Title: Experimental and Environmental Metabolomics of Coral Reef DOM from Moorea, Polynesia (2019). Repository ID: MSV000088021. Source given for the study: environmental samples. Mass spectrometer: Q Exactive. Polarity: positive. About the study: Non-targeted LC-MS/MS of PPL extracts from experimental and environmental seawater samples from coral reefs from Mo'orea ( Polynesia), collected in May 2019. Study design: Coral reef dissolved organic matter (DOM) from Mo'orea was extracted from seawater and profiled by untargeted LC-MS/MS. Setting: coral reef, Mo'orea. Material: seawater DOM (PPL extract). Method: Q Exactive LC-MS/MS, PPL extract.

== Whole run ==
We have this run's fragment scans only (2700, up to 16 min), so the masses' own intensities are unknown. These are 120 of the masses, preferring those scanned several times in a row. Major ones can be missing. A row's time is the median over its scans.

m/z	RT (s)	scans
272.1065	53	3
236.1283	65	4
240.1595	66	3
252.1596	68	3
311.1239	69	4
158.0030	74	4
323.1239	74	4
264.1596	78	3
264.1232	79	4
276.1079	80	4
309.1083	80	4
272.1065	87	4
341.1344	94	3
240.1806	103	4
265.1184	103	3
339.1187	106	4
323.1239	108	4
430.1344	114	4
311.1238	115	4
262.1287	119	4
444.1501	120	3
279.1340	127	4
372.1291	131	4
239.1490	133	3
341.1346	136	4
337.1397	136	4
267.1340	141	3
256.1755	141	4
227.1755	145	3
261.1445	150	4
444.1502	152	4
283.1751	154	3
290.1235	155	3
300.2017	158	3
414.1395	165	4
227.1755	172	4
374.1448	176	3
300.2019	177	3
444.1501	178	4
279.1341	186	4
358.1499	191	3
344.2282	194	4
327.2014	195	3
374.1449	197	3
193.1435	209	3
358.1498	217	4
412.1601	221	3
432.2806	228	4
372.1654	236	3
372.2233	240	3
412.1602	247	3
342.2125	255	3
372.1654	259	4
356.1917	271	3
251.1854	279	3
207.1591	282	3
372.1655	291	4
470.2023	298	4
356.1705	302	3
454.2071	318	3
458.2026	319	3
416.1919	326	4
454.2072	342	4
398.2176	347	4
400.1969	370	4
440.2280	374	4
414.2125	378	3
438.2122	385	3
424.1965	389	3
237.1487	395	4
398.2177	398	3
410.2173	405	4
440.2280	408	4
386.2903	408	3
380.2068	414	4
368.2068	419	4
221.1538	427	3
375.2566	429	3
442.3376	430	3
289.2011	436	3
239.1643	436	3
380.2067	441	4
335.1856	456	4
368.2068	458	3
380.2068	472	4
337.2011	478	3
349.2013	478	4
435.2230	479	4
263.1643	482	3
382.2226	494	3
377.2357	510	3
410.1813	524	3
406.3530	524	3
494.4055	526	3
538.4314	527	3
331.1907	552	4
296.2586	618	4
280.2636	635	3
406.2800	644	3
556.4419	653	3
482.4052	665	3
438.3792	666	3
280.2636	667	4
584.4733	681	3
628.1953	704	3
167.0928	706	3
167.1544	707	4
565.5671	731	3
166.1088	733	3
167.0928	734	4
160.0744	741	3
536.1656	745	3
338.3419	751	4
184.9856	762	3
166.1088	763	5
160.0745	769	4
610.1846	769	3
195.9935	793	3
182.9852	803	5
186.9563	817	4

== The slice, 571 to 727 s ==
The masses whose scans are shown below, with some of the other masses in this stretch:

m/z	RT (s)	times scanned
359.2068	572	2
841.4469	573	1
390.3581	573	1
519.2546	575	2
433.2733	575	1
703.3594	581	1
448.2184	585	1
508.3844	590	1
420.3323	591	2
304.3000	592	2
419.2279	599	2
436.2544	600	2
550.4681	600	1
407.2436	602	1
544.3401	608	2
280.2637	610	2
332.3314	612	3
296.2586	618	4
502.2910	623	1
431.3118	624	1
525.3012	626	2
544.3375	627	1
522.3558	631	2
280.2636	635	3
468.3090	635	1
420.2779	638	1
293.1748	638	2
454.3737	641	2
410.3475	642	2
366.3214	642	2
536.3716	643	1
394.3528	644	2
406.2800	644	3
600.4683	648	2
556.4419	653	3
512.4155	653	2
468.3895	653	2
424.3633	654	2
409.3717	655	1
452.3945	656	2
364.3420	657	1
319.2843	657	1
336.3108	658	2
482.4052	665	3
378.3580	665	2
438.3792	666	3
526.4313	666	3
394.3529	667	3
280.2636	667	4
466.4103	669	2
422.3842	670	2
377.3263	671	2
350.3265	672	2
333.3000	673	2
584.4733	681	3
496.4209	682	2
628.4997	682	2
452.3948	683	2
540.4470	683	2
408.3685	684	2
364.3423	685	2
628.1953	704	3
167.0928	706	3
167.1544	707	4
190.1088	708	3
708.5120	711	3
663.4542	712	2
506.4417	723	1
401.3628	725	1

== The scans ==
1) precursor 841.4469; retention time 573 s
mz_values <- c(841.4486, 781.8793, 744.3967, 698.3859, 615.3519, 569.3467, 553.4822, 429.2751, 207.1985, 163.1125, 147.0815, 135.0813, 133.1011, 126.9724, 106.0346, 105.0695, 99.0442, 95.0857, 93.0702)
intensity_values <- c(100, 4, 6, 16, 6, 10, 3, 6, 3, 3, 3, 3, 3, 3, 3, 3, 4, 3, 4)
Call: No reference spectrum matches. No formula scored well. Fragments with one fitting formula: 133.1011 C10H13+, 105.0695 C8H9+, 99.0442 C5H7O2+, 95.0857 C7H11+, 93.0702 C7H9+.

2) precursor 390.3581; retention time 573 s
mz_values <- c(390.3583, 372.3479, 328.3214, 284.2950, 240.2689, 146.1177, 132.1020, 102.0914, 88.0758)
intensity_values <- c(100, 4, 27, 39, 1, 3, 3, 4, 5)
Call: Ion formula probably C22H48NO4+.
Chance of each structure for C22H47NO4 [M+H]+:
  CCCCCCCCCCCCCCN(CCOCCO)CCOCCO: 0.26
  none of these: 0.74
Peak assignments:
  390.3583 precursor
  372.3479 C22H46NO3+ loss of H2O
  328.3214 C20H42NO2+ loss of C2H6O2
  284.2950 C18H38NO+
  146.1177 C7H16NO2+
  132.1020 C6H14NO2+
  102.0914 C5H12NO+
  88.0758 C4H10NO+

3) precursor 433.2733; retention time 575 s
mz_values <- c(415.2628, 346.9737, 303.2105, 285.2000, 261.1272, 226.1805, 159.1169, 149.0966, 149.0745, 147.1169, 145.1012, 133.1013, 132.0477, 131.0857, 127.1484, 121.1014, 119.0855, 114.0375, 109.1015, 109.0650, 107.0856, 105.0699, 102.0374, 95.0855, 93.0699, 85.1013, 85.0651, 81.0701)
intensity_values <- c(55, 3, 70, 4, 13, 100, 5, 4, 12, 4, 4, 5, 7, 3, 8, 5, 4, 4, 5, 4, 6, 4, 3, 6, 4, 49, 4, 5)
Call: Ion C21H41N2O5S+, likely [M+H]+ of C21H40N2O5S; structure open.
Peak assignments:
  415.2628 C21H39N2O4S+ loss of H2O
  303.2105 C15H31N2O2S+
  261.1272 C11H21N2O3S+
  226.1805 C13H24NO2+
  159.1169 C12H15+
  149.0745 C5H13N2OS+
  145.1012 C11H13+
  133.1013 C10H13+
  132.0477 C5H10NOS+
  127.1484 C9H19+
  121.1014 C9H13+
  109.1015 C8H13+
  107.0856 C8H11+
  95.0855 C7H11+
  93.0699 C7H9+
  85.1013 C6H13+
  81.0701 C6H9+

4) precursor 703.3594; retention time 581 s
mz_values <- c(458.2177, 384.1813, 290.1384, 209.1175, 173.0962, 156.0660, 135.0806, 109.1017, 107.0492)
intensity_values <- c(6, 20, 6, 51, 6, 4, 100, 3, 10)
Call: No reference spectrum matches. Formula candidates: C40H51N2O9+ 0.13. Fragments with one fitting formula: 135.0806 C9H11O+, 107.0492 C7H7O+.

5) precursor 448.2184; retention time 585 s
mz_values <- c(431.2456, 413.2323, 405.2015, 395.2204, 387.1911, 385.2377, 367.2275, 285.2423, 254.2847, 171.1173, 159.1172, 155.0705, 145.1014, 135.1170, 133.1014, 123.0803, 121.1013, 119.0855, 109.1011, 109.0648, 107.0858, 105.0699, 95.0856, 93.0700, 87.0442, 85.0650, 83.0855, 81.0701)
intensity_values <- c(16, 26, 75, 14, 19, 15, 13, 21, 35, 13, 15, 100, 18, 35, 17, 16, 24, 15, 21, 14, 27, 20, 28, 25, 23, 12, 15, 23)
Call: Tentatively CC1CC(=O)OC(C)CC(=O)OC(C)CC(=O)OC(C)CC(=O)OC(C)CC(=O)O1 or a related isomer (C20H30O10, [M+NH4]+). This scan alone may not settle the call.
Chance of each structure for C20H30O10 [M+NH4]+:
  CC1CC(=O)OC(C)CC(=O)OC(C)CC(=O)OC(C)CC(=O)OC(C)CC(=O)O1: 0.37
  none of these: 0.63
Peak assignments:
  285.2423 C17H33O3+
  171.1173 C13H15+
  159.1172 C12H15+
  155.0705 C8H11O3+
  145.1014 C11H13+
  135.1170 C10H15+
  133.1014 C10H13+
  123.0803 C8H11O+
  121.1013 C9H13+
  119.0855 C9H11+
  109.1011 C8H13+
  109.0648 C7H9O+
  107.0858 C8H11+
  105.0699 C8H9+
  95.0856 C7H11+
  93.0700 C7H9+
  87.0442 C4H7O2+
  85.0650 C5H9O+
  83.0855 C6H11+
  81.0701 C6H9+

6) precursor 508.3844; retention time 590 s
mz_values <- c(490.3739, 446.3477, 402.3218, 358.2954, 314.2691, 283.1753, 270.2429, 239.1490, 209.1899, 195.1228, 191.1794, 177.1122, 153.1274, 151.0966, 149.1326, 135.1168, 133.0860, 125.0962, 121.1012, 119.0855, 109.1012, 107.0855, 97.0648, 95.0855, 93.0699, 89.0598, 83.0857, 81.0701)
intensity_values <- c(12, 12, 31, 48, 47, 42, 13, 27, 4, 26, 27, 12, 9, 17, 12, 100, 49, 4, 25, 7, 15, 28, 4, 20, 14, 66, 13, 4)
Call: Ion formula probably C26H54NO8+.
Peak assignments:
  490.3739 C26H52NO7+ loss of H2O
  446.3477 C24H48NO6+ loss of C2H6O2
  402.3218 C22H44NO5+
  358.2954 C20H40NO4+
  314.2691 C18H36NO3+
  283.1753 C12H27O7+
  270.2429 C16H32NO2+
  239.1490 C10H23O6+
  209.1899 C14H25O+
  195.1228 C8H19O5+
  191.1794 C14H23+
  177.1122 C8H17O4+
  153.1274 C10H17O+
  151.0966 C6H15O4+
  149.1326 C11H17+
  135.1168 C10H15+
  133.0860 C6H13O3+
  121.1012 C9H13+
  119.0855 C9H11+
  109.1012 C8H13+
  107.0855 C8H11+
  95.0855 C7H11+
  93.0699 C7H9+
  89.0598 C4H9O2+
  83.0857 C6H11+
  81.0701 C6H9+

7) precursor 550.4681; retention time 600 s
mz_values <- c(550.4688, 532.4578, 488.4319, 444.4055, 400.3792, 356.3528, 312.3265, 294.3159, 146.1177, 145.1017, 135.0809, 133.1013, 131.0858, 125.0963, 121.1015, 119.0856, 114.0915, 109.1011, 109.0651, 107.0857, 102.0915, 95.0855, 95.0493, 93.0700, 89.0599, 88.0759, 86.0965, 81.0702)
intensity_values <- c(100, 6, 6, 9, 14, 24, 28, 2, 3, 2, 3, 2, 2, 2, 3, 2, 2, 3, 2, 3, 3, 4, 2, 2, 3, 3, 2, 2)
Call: Ion C30H64NO7+; neutral C30H63NO7, RDBE 0; structure open.
Peak assignments:
  550.4688 precursor
  532.4578 C30H62NO6+ loss of H2O
  488.4319 C28H58NO5+ loss of C2H6O2
  444.4055 C26H54NO4+
  400.3792 C24H50NO3+
  356.3528 C22H46NO2+
  312.3265 C20H42NO+
  294.3159 C20H40N+
  146.1177 C7H16NO2+
  145.1017 C11H13+
  135.0809 C9H11O+
  133.1013 C10H13+
  131.0858 C10H11+
  125.0963 C8H13O+
  121.1015 C9H13+
  119.0856 C9H11+
  114.0915 C6H12NO+
  109.1011 C8H13+
  109.0651 C7H9O+
  107.0857 C8H11+
  102.0915 C5H12NO+
  95.0855 C7H11+
  95.0493 C6H7O+
  93.0700 C7H9+
  88.0759 C4H10NO+
  86.0965 C5H12N+
  81.0702 C6H9+

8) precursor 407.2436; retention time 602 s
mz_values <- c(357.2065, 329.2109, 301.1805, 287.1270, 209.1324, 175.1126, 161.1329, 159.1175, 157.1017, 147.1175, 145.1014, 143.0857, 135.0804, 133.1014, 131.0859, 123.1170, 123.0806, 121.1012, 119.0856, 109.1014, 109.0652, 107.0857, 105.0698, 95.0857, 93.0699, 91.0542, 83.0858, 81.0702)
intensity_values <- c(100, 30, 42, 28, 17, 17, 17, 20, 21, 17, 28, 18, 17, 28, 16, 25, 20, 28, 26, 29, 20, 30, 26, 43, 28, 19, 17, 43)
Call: Level 3: related to the [M+H]+ ion of 5-[5-(acetyloxymethyl)-1,2,4a-trimethyl-7-oxo-3,4,8,8a-tetrahydro-2H-naphthalen-1-yl]-3-methylpentanoic acid, CC(=O)OCC1=CC(=O)CC2C1(C)CCC(C)C2(C)CCC(C)CC(=O)O, with +CO (+27.9949 Da). So [M+H]+ of C23H34O6. Treat the relationship as a lead only.
Peak assignments:
  175.1126 C12H15O+
  161.1329 C12H17+
  159.1175 C12H15+
  157.1017 C12H13+
  147.1175 C11H15+
  145.1014 C11H13+
  143.0857 C11H11+
  135.0804 C9H11O+
  133.1014 C10H13+
  131.0859 C10H11+
  123.1170 C9H15+
  123.0806 C8H11O+
  121.1012 C9H13+
  119.0856 C9H11+
  109.1014 C8H13+
  109.0652 C7H9O+
  107.0857 C8H11+
  105.0698 C8H9+
  95.0857 C7H11+
  93.0699 C7H9+
  91.0542 C7H7+
  83.0858 C6H11+
  81.0702 C6H9+

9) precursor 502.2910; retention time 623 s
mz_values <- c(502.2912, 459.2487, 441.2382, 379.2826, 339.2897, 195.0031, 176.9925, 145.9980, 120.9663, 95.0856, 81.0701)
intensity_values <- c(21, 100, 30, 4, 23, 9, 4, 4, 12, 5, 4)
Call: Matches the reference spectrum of LPE 18:1: C23H46NO7P, ion [M+Na]+. Class: lysophosphatidylethanolamine.
Peak assignments:
  502.2912 precursor
  459.2487 C21H41NaO7P+ loss of C2H5N
  441.2382 C21H39NaO6P+ loss of C2H7NO
  379.2826 C21H40NaO4+
  339.2897 C21H39O3+
  195.0031 C3H9NaO6P+
  176.9925 C3H7NaO5P+
  145.9980 C2H6NNaO3P+

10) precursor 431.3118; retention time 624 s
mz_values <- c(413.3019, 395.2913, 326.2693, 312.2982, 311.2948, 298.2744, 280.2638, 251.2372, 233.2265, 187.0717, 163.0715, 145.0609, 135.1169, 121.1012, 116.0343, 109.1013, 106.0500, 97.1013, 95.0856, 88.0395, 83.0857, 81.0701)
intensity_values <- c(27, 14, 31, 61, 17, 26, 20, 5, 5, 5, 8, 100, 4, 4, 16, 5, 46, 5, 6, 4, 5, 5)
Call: Ion C22H43N2O6+, likely [M+H]+ of C22H42N2O6; structure open. Likely class: Carboxylic acids and derivatives.
Chance of each structure for C22H42N2O6 [M+H]+:
  N-3-hydroxy-13-methyl-hexadecanoyl glycyl-serine, CC(C)CCCCCCCCCCCC(O)CC(=O)NCC(=O)NC(CO)C(=O)O: 0.12
  CCCCCCCCCCCCCCC(O)CC(=O)NCC(=O)NC(CO)C(=O)O (in silico): 0.05
  none of these: 0.83
Peak assignments:
  413.3019 C22H41N2O5+ loss of H2O
  395.2913 C22H39N2O4+ loss of 2 H2O
  326.2693 C19H36NO3+
  311.2948 C20H39O2+
  298.2744 C18H36NO2+
  280.2638 C18H34NO+
  251.2372 C17H31O+
  233.2265 C17H29+
  187.0717 C7H11N2O4+
  163.0715 C5H11N2O4+
  145.0609 C5H9N2O3+
  135.1169 C10H15+
  121.1012 C9H13+
  116.0343 C4H6NO3+
  109.1013 C8H13+
  106.0500 C3H8NO3+
  97.1013 C7H13+
  95.0856 C7H11+
  83.0857 C6H11+
  81.0701 C6H9+

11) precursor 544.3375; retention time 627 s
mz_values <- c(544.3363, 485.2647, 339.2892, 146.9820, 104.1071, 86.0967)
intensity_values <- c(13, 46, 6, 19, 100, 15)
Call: [M+Na]+ of LPC 18:1, C26H52NO7P; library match, given at the level the spectrum supports. Belongs to lysophosphatidylcholine.
Peak assignments:
  544.3363 precursor
  485.2647 C23H43NaO7P+ loss of C3H9N
  339.2892 C21H39O3+
  146.9820 C2H5NaO4P+
  104.1071 C5H14NO+
  86.0967 C5H12N+

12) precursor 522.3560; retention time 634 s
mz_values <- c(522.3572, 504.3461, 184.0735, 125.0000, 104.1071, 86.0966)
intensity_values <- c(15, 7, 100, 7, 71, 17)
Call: Appears at about the same time as scan 11, and together they fit one molecule, C26H52NO7P, as [M+Na]+ there and [M+H]+ here. lysophosphatidylcholine; LPC 18:1; C26H52NO7P; [M+H]+.
Peak assignments:
  522.3572 precursor
  504.3461 C26H51NO6P+ loss of H2O
  184.0735 C5H15NO4P+
  125.0000 C2H6O4P+
  104.1071 C5H14NO+
  86.0966 C5H12N+

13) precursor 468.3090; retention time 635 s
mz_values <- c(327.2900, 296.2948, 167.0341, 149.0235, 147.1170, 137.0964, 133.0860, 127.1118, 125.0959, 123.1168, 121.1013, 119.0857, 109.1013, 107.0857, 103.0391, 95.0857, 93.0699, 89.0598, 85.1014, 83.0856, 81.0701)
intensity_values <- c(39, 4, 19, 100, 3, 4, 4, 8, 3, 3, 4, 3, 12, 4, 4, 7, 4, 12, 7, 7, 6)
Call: LPE 17:0, C22H46NO7P, [M+H]+; lysophosphatidylethanolamine by its class-specific fragments. Branching and the place of the chain on the backbone are not determined.
Peak assignments:
  327.2900 C20H39O3+
  167.0341 C8H7O4+
  149.0235 C8H5O3+
  137.0964 C9H13O+
  127.1118 C8H15O+
  121.1013 C9H13+
  109.1013 C8H13+
  95.0857 C7H11+
  89.0598 C4H9O2+
  85.1014 C6H13+
  83.0856 C6H11+
  81.0701 C6H9+

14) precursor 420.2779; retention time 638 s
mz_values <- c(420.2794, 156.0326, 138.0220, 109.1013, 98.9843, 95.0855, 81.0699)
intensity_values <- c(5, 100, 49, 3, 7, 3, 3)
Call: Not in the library, but it fragments like FA 18:1 amide of taurine offset by +30.0106 = +CH2O. That gives C21H41NO5S ([M+H]+). The link is tentative.
Peak assignments:
  420.2794 precursor
  156.0326 C3H10NO4S+
  138.0220 C3H8NO3S+
  109.1013 C8H13+
  95.0855 C7H11+
  81.0699 C6H9+

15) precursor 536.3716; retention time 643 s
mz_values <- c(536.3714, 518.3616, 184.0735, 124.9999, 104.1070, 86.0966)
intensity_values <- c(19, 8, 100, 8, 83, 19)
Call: Fragments are those of a lysophosphatidylcholine. Mass fits LPC 19:1, C27H54NO7P, as [M+H]+. Double-bond position and branching are not determined.
Peak assignments:
  536.3714 precursor
  518.3616 C27H53NO6P+ loss of H2O
  184.0735 C5H15NO4P+
  124.9999 C2H6O4P+
  104.1070 C5H14NO+
  86.0966 C5H12N+

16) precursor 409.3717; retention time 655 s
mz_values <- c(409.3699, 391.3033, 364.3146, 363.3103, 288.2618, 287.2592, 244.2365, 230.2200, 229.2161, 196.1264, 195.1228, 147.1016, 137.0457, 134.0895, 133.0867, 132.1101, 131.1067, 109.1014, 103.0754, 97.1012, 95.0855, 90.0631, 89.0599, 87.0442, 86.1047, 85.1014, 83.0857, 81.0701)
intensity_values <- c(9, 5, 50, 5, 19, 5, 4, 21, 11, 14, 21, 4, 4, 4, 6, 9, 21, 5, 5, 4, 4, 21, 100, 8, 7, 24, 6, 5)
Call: Tentatively 2-[2-[2-(2-tetradecoxyethoxy)ethoxy]ethoxy]ethanol, CCCCCCCCCCCCCCOCCOCCOCCOCCO or a related isomer (C22H46O5, [M+NH4]+). Likely class: Organooxygen compounds. What was isolated is the M+1 isotope of that ion.

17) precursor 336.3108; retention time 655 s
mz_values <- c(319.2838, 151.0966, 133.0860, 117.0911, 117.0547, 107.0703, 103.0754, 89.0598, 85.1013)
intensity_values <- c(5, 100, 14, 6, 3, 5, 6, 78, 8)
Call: [M+NH4]+ of C18H38O4; probably Triethylene Glycol Monododecyl Ether, CCCCCCCCCCCCOCCOCCOCCO or a near isomer. Likely class: Organooxygen compounds.
Peak assignments:
  319.2838 C18H39O4+ loss of NH3
  151.0966 C6H15O4+
  117.0911 C6H13O2+
  107.0703 C4H11O3+
  103.0754 C5H11O2+
  85.1013 C6H13+

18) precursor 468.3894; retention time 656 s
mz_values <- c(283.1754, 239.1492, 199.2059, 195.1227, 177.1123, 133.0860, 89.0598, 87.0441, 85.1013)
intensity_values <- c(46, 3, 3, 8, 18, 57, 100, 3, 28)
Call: Ion C24H54NO7+, likely [M+NH4]+ of C24H50O7; structure open. Likely class: Organooxygen compounds.
Chance of each structure for C24H50O7 [M+NH4]+:
  Hexaethylene glycol monododecyl ether, CCCCCCCCCCCCOCCOCCOCCOCCOCCOCCO: 0.38
  CCCCCCCCCCC(C)OCCOCCOCCOCCOCCOCCO (in silico): 0.05
  none of these: 0.57
Peak assignments:
  283.1754 C12H27O7+
  195.1227 C8H19O5+
  85.1013 C6H13+

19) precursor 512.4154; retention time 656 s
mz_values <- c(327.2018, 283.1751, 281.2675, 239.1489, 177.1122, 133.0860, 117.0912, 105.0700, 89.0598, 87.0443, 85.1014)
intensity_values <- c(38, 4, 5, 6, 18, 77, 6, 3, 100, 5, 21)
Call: Tentatively Dodecylheptaglycol, CCCCCCCCCCCCOCCOCCOCCOCCOCCOCCOCCO or a related isomer (C26H54O8, [M+NH4]+). Likely class: Organooxygen compounds.
Peak assignments:
  327.2018 C14H31O8+
  283.1751 C12H27O7+
  239.1489 C10H23O6+
  177.1122 C8H17O4+
  133.0860 C6H13O3+
  117.0912 C6H13O2+
  89.0598 C4H9O2+
  87.0443 C4H7O2+
  85.1014 C6H13+

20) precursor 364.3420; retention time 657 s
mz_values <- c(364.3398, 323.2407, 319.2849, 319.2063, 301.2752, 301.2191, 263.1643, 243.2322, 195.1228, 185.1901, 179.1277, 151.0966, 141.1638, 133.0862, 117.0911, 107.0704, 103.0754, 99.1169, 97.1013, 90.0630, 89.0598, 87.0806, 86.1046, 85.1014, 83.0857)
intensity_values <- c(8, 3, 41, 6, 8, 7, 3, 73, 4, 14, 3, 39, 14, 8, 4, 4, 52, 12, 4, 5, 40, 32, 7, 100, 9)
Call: Ion formula probably C20H46NO4+.
Peak assignments:
  364.3398 precursor
  319.2849 C18H39O4+ loss of C2H7N
  185.1901 C12H25O+
  151.0966 C6H15O4+
  141.1638 C10H21+
  103.0754 C5H11O2+
  99.1169 C7H15+
  97.1013 C7H13+
  87.0806 C5H11O+
  85.1014 C6H13+
  83.0857 C6H11+

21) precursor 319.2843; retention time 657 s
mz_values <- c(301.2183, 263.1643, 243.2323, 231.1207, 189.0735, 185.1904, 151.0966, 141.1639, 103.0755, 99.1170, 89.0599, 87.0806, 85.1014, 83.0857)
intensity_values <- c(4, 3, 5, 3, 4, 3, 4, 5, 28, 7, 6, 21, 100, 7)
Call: Appears at about the same time as scan 17, and together they fit one molecule, C18H38O4, as [M+NH4]+ there and [M+H]+ here. Tentatively Triethylene Glycol Monododecyl Ether, CCCCCCCCCCCCOCCOCCOCCO or a related isomer (C18H38O4, [M+H]+). Likely class: Organooxygen compounds.
Peak assignments:
  243.2323 C15H31O2+ loss of C3H8O2
  151.0966 C6H15O4+
  141.1639 C10H21+
  103.0755 C5H11O2+
  99.1170 C7H15+
  87.0806 C5H11O+
  85.1014 C6H13+
  83.0857 C6H11+

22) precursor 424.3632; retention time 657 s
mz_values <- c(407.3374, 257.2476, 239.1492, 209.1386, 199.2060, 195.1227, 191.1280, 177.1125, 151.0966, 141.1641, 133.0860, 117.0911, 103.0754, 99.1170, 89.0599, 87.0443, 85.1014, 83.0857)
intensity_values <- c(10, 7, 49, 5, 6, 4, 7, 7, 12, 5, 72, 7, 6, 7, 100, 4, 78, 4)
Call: [M+NH4]+ of C22H46O6; probably Laureth-5, CCCCCCCCCCCCOCCOCCOCCOCCOCCO or a near isomer. Likely class: Organooxygen compounds.
Peak assignments:
  407.3374 C22H47O6+ loss of NH3
  239.1492 C10H23O6+
  209.1386 C9H21O5+
  199.2060 C13H27O+
  191.1280 C9H19O4+
  151.0966 C6H15O4+
  141.1641 C10H21+
  117.0911 C6H13O2+
  103.0754 C5H11O2+
  99.1170 C7H15+
  85.1014 C6H13+
  83.0857 C6H11+

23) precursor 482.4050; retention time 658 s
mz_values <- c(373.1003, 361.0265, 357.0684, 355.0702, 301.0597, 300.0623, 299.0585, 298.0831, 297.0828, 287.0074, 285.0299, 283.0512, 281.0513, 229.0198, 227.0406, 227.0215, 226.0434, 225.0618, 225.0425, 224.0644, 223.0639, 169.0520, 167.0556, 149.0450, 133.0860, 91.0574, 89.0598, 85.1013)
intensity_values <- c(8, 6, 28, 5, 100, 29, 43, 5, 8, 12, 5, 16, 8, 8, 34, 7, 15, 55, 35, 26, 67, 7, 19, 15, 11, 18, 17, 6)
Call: Ion C25H56NO7+, likely [M+NH4]+ of C25H52O7; structure open. Much of the strong signal is not assigned to this ion.

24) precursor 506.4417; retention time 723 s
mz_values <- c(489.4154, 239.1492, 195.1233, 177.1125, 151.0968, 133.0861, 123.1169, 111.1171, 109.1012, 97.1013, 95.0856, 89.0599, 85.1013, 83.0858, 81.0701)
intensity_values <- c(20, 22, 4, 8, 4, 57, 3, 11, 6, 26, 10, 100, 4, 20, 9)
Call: Ion C28H60NO6+, likely [M+NH4]+ of C28H56O6; structure open. Likely class: Organooxygen compounds.
Chance of each structure for C28H56O6 [M+NH4]+:
  CCCCCCCCC=CCCCCCCCCOCCOCCOCCOCCOCCO: 0.49
  none of these: 0.51
Peak assignments:
  489.4154 C28H57O6+ loss of NH3
  239.1492 C10H23O6+
  195.1233 C8H19O5+
  151.0968 C6H15O4+
  111.1171 C8H15+
  109.1012 C8H13+
  97.1013 C7H13+
  95.0856 C7H11+
  83.0858 C6H11+
  81.0701 C6H9+

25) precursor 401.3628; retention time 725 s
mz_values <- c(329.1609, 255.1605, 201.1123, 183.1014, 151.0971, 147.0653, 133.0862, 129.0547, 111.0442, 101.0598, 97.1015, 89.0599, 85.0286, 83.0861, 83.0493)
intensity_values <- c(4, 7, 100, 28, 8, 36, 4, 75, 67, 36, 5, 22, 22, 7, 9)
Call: Level 4: C24H48O4 | [M+H]+.
Peak assignments:
  151.0971 C6H15O4+
  147.0653 C6H11O4+
  129.0547 C6H9O3+
  111.0442 C6H7O2+
  101.0598 C5H9O2+
  97.1015 C7H13+
  85.0286 C4H5O2+
  83.0861 C6H11+
  83.0493 C5H7O+

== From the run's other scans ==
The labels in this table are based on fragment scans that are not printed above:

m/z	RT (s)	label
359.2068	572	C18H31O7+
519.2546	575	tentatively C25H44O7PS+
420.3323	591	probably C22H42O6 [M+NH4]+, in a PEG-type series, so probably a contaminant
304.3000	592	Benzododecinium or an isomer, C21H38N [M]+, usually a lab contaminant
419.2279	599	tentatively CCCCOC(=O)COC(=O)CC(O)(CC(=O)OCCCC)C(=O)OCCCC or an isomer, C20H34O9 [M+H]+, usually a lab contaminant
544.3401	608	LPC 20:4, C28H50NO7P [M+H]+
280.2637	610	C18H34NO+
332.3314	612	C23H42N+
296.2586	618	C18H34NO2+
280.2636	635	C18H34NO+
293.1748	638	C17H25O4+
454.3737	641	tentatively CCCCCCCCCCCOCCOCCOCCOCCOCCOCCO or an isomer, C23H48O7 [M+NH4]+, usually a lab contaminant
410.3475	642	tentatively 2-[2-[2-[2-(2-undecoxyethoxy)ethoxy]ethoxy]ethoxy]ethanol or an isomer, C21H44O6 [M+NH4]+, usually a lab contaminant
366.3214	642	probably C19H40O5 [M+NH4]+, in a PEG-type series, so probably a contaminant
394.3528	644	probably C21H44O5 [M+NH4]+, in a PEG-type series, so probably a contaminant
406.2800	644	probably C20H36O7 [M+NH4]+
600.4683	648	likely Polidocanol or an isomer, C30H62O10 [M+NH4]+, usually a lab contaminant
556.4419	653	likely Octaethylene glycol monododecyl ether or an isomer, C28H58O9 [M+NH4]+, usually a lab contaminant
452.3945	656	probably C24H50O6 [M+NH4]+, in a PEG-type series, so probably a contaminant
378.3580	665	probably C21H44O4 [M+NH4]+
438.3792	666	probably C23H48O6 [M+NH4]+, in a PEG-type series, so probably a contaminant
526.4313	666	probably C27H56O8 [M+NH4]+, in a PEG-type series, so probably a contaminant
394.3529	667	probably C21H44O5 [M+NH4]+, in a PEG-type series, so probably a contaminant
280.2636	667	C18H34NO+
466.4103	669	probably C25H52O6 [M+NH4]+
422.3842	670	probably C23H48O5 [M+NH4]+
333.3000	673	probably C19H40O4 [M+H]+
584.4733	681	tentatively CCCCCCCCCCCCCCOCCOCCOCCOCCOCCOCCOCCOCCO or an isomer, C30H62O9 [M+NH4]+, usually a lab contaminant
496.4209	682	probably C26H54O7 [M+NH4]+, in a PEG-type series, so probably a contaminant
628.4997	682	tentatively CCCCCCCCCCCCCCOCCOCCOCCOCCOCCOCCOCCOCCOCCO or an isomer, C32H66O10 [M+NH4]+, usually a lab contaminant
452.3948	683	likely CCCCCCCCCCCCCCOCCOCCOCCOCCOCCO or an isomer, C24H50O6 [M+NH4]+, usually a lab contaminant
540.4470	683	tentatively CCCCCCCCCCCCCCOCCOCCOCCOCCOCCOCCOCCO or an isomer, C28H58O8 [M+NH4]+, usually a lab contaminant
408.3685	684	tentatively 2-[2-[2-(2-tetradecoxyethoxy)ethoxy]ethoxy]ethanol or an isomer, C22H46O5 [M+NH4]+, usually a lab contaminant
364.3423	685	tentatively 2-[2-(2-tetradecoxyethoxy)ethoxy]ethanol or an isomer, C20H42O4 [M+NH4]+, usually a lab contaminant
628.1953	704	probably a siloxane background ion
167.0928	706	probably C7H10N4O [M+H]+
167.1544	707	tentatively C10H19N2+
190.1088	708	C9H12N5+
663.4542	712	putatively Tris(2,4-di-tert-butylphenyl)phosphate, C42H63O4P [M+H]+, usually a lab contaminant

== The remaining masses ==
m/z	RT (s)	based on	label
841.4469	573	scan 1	unknown
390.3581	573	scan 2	tentatively C22H48NO4+, in a PEG-type series, so probably a contaminant
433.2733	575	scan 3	probably C21H40N2O5S [M+H]+
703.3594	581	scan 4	unknown
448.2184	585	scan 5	tentatively CC1CC(=O)OC(C)CC(=O)OC(C)CC(=O)OC(C)CC(=O)OC(C)CC(=O)O1 or an isomer, C20H30O10 [M+NH4]+, usually a lab contaminant
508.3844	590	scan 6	tentatively C26H54NO8+, in a PEG-type series, so probably a contaminant
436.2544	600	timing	probably [M+NH4]+ of the molecule that gives 419.2279 (C20H34O9), usually a lab contaminant
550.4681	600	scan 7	C30H64NO7+
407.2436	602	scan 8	probably C23H34O6 [M+H]+
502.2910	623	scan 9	putatively LPE 18:1, C23H46NO7P [M+Na]+
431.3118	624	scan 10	probably C22H42N2O6 [M+H]+
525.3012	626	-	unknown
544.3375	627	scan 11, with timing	probably [M+Na]+ of the molecule that gives 522.3558 (LPC 18:1)
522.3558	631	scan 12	LPC 18:1, C26H52NO7P [M+H]+
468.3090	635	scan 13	LPE 17:0, C22H46NO7P [M+H]+
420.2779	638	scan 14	probably C21H41NO5S [M+H]+
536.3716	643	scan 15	LPC 19:1, C27H54NO7P [M+H]+
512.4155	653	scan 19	tentatively Dodecylheptaglycol or an isomer, C26H54O8 [M+NH4]+, usually a lab contaminant
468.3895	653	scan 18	probably C24H50O7 [M+NH4]+, in a PEG-type series, so probably a contaminant
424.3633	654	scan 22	likely Laureth-5 or an isomer, C22H46O6 [M+NH4]+, usually a lab contaminant
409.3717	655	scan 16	perhaps an isotope peak of C22H50NO5+
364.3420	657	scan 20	tentatively C20H46NO4+, in a PEG-type series, so probably a contaminant
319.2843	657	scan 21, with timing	probably [M+H]+ of the molecule that gives 336.3108 (likely Triethylene Glycol Monododecyl Ether or an isomer), usually a lab contaminant
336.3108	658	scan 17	likely Triethylene Glycol Monododecyl Ether or an isomer, C18H38O4 [M+NH4]+, usually a lab contaminant
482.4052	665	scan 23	probably C25H52O7 [M+NH4]+ (the spectrum may be mixed), in a PEG-type series, so probably a contaminant
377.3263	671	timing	probably [M+H]+ of the molecule that gives 394.3529 (C21H44O5), in a PEG-type series, so probably a contaminant
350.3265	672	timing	probably [M+NH4]+ of the molecule that gives 333.3000 (C19H40O4)
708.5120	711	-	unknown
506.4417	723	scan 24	probably C28H56O6 [M+NH4]+
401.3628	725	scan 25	probably C24H48O4 [M+H]+

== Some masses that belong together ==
- At 599 s, 2 masses probably come from one molecule, tentatively CCCCOC(=O)COC(=O)CC(O)(CC(=O)OCCCC)C(=O)OCCCC or an isomer (C20H34O9), usually a lab contaminant: 419.2279 [M+H]+ and 436.2544 [M+NH4]+.
- At 631 s, 2 masses probably come from one molecule, LPC 18:1 (C26H52NO7P): 522.3558 [M+H]+ and 544.3375 [M+Na]+.
- At 658 s, 2 masses probably come from one molecule, likely Triethylene Glycol Monododecyl Ether or an isomer (C18H38O4), usually a lab contaminant: 336.3108 [M+NH4]+ and 319.2843 [M+H]+.
- At 667 s, 2 masses probably come from one molecule, C21H44O5, in a PEG-type series, so probably a contaminant: 394.3529 [M+NH4]+ and 377.3263 [M+H]+.
- At 673 s, 2 masses probably come from one molecule, C19H40O4: 333.3000 [M+H]+ and 350.3265 [M+NH4]+.